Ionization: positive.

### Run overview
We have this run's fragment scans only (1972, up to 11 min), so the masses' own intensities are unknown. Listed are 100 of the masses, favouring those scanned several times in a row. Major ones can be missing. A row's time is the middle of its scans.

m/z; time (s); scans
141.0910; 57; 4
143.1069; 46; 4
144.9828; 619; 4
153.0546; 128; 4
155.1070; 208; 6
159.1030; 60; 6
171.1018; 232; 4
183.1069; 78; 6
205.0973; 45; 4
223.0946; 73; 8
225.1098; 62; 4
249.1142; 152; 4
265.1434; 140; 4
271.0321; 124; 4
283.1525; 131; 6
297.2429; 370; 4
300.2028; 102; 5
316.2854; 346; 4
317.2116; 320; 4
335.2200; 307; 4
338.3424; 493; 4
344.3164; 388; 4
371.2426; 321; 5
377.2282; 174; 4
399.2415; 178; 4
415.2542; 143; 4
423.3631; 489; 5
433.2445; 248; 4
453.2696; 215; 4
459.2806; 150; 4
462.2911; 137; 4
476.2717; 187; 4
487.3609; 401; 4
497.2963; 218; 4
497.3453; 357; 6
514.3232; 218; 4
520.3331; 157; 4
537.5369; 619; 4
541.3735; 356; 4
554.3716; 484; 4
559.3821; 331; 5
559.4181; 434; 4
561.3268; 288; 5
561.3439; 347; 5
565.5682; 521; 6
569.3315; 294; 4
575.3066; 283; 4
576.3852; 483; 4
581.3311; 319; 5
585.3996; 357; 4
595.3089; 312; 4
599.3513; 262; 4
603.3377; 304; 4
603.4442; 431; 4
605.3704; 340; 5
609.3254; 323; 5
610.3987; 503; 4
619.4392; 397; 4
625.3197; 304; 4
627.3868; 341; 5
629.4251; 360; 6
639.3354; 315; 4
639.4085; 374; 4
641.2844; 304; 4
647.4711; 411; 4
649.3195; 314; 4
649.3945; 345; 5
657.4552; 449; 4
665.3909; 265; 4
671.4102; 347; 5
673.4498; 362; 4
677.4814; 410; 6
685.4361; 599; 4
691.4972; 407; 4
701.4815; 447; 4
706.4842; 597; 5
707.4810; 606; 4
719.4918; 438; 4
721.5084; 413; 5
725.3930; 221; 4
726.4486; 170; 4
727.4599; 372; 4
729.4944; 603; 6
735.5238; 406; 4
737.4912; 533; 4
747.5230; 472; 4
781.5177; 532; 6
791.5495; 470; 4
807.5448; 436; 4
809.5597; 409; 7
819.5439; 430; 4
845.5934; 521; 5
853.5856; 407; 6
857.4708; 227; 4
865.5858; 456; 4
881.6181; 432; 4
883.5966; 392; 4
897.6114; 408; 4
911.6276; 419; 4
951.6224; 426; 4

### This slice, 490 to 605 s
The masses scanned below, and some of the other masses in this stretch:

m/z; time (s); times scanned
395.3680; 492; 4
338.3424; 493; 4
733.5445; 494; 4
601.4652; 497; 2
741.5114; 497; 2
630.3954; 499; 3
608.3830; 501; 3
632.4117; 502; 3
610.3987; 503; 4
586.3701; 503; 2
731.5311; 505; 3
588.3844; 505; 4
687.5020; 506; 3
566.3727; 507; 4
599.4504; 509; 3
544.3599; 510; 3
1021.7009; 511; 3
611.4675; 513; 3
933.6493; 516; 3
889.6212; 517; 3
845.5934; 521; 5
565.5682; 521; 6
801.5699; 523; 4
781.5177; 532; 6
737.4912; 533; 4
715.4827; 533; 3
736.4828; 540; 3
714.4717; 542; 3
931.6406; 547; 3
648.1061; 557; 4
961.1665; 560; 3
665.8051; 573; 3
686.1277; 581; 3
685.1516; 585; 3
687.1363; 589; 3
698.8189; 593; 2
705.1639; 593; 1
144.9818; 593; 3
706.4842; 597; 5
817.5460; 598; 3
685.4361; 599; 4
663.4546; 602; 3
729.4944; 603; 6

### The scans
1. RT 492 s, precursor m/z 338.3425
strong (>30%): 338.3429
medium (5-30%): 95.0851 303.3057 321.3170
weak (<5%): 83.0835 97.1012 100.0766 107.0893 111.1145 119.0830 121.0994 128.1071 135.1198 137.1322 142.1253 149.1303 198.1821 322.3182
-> Ion formula C22H44NO+; adduct and structure open.

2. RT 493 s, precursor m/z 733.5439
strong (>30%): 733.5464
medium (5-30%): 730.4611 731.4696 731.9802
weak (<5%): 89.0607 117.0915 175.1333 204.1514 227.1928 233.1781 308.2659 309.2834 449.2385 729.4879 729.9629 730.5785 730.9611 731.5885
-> Tentative composition C38H78NaO11+. This ion alone may not settle the call.

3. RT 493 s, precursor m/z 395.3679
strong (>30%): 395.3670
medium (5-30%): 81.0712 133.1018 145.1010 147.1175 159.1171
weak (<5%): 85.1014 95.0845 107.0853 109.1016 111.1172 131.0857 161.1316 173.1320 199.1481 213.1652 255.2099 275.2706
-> Tentative composition C29H47+. Likely class: Steroids and steroid derivatives.
Possible structures (probability):
  Ikshusterol, CCC(CCC(C)C1CCC2C3C(O)C=C4CC(O)CCC4(C)C3CCC12C)C(C)C as [M+H-2H2O]+: 0.19
  Stigmast-4-ene-3,6-diol, CCC(CCC(C)C1CCC2C3CC(O)C4=CC(O)CCC4(C)C3CCC12C)C(C)C as [M+H-2H2O]+: 0.04
  CCC(CCC(C)C1CCC2C3C=CC4=CC=CCC4(C)C3CCC12C)C(C)C as [M+H]+: 0.04
  not listed: 0.73
Annotated peaks:
  395.3670 precursor
  255.2099 C19H27+
  199.1481 C15H19+
  173.1320 C13H17+
  161.1316 C12H17+
  159.1171 C12H15+
  147.1175 C11H15+
  145.1010 C11H13+
  131.0857 C10H11+
  111.1172 C8H15+
  109.1016 C8H13+
  107.0853 C8H11+
  95.0845 C7H11+
  85.1014 C6H13+

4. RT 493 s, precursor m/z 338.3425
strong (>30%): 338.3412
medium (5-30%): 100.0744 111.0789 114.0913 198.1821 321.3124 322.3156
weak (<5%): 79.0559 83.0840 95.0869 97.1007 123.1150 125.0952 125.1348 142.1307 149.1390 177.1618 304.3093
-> Ion formula C22H44NO+; adduct and structure open.

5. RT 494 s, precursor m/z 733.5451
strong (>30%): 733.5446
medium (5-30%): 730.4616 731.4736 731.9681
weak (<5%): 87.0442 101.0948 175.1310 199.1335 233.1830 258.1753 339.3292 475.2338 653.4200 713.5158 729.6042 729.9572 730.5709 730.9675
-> Tentative composition C38H78NaO11+. This ion alone may not settle the call.

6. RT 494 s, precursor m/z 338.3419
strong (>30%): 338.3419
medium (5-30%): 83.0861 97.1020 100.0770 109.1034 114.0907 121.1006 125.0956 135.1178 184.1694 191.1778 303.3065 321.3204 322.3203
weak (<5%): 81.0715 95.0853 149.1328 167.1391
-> Ion formula C22H44NO+; adduct and structure open.

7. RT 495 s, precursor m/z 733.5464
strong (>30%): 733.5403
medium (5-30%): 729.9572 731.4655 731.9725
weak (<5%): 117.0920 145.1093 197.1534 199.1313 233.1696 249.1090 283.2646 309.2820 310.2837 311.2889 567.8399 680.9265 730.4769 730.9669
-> Tentative composition C38H78NaO11+. This ion alone may not settle the call.

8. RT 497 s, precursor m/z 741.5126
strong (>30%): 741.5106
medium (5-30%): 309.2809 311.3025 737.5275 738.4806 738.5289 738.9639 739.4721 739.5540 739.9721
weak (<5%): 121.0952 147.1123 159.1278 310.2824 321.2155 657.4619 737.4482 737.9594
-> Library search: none. No confident formula. Small ions: 147.1123 C6H15N2O2+.

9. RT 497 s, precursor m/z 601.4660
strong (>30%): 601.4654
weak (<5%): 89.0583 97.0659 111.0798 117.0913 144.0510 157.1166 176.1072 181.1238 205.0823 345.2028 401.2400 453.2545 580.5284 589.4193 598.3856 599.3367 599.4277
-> Tentative composition C32H66NaO8+. This ion alone may not settle the call.

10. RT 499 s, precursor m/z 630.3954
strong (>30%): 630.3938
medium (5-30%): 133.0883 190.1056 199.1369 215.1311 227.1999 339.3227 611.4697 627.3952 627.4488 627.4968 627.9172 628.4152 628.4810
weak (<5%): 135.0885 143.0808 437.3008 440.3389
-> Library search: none. No confident formula. Small ions: 143.0808 C6H11N2O2+.

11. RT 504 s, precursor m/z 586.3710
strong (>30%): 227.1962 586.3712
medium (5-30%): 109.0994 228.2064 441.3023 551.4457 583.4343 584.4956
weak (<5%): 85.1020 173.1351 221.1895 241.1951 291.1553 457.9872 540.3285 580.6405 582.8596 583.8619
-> Tentative composition C27H57NO10P+.

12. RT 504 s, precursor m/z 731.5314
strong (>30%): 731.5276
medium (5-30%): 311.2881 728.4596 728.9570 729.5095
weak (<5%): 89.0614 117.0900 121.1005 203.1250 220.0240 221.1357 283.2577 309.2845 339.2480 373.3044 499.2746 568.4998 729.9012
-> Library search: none. No confident formula. Small ions: 121.1005 C9H13+.

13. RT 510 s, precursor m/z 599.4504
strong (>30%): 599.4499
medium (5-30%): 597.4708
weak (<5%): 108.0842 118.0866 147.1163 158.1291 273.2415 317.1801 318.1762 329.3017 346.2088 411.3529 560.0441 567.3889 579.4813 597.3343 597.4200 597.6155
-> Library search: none. No confident formula. Small ions: 147.1163 C11H15+, 118.0866 C5H12NO2+.

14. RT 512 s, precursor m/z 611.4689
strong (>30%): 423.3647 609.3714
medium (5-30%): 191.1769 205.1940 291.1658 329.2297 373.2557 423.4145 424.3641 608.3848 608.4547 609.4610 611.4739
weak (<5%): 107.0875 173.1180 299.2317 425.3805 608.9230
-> Tentative composition C39H63O5+. A better scan would help confirm this.

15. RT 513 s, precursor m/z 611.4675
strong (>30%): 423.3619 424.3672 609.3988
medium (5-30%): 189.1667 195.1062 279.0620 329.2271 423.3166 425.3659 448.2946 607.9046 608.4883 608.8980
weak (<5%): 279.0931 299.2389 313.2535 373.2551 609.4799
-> Tentative composition C39H63O5+.
Annotated peaks:
  423.3619 C30H47O+
  329.2271 C25H29+

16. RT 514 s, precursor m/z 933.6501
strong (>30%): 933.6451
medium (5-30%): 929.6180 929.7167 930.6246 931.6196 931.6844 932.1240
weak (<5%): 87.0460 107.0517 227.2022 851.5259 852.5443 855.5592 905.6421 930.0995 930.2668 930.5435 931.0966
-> Tentative composition C48H94NaO15+. This ion alone may not settle the call.

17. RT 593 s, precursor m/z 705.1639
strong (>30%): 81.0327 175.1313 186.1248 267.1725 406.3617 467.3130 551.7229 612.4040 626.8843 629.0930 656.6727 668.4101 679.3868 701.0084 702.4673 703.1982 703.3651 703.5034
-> Tentative composition C30H34NaO18+. Some main peaks are unassigned, so the spectrum may be mixed.

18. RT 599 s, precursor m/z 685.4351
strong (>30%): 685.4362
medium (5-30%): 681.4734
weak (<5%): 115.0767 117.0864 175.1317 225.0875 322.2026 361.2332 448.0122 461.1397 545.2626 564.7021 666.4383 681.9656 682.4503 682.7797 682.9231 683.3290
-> Ion formula C42H63NaO4P+; adduct and structure open. This ion alone may not settle the call.

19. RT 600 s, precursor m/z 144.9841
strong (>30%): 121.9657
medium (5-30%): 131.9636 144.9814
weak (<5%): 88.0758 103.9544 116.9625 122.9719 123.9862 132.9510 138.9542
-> Reads as inorganic or metal-containing ion.

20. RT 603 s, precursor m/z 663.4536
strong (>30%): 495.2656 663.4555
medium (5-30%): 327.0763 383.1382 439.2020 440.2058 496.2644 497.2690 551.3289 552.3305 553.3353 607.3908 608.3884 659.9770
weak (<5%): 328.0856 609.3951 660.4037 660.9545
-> Neutral formula C42H63O4P ([M+H]+); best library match Tris(2,4-di-tert-butylphenyl)phosphate, SMILES CC(C)(C)c1ccc(OP(=O)(Oc2ccc(C(C)(C)C)cc2C(C)(C)C)Oc2ccc(C(C)(C)C)cc2C(C)(C)C)c(C(C)(C)C)c1.
Annotated peaks:
  663.4555 precursor
  607.3908 C38H56O4P+
  551.3289 C34H48O4P+
  495.2656 C30H40O4P+
  439.2020 C26H32O4P+
  383.1382 C22H24O4P+
  327.0763 C18H16O4P+

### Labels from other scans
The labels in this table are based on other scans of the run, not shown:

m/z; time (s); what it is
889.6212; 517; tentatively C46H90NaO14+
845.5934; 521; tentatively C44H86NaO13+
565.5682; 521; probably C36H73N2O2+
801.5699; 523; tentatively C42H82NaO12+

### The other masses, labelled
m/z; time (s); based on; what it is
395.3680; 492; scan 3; tentatively C29H47+
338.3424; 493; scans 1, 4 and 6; probably C22H44NO+
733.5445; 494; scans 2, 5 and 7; tentatively C38H78NaO11+
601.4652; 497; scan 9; tentatively C32H66NaO8+
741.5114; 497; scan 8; no label
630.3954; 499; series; likely a PEG-type polymer or detergent, one of a series 44.026 Da apart in neutral mass
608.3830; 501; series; likely a PEG-type polymer or detergent, one of a series 44.026 Da apart in neutral mass
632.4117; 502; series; likely a PEG-type polymer or detergent, one of a series 44.026 Da apart in neutral mass
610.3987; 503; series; likely a PEG-type polymer or detergent, one of a series 44.026 Da apart in neutral mass
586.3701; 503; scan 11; tentatively C27H57NO10P+, in a PEG-type series, so probably a contaminant
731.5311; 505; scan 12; no label
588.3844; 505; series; likely a PEG-type polymer or detergent, one of a series 44.026 Da apart in neutral mass
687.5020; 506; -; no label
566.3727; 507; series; likely a PEG-type polymer or detergent, one of a series 44.026 Da apart in neutral mass
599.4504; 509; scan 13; no label
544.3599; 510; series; likely a PEG-type polymer or detergent, one of a series 44.026 Da apart in neutral mass
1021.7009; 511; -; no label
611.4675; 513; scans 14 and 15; tentatively C39H63O5+
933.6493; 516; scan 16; tentatively C48H94NaO15+
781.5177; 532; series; likely a PEG-type polymer or detergent, one of a series 44.026 Da apart in neutral mass
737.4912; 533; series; likely a PEG-type polymer or detergent, one of a series 44.026 Da apart in neutral mass
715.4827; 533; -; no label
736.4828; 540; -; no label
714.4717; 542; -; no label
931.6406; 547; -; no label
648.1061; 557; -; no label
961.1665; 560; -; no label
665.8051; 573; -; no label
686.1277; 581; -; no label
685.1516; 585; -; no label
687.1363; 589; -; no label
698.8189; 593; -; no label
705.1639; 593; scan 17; tentatively C30H34NaO18+ (the spectrum may be mixed)
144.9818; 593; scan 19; probably an inorganic or metal-containing ion
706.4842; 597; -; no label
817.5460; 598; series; likely a PEG-type polymer or detergent, one of a series 44.026 Da apart in neutral mass
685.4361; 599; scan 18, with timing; probably [M+Na]+ of the molecule that gives 663.4546 (putatively Tris(2,4-di-tert-butylphenyl)phosphate), usually a lab contaminant
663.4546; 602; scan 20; putatively Tris(2,4-di-tert-butylphenyl)phosphate, C42H63O4P [M+H]+, usually a lab contaminant
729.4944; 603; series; likely a PEG-type polymer or detergent, one of a series 44.026 Da apart in neutral mass

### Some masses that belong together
- At 602 s, 2 masses probably come from one molecule, putatively Tris(2,4-di-tert-butylphenyl)phosphate (C42H63O4P), usually a lab contaminant: 663.4546 [M+H]+ and 685.4361 [M+Na]+.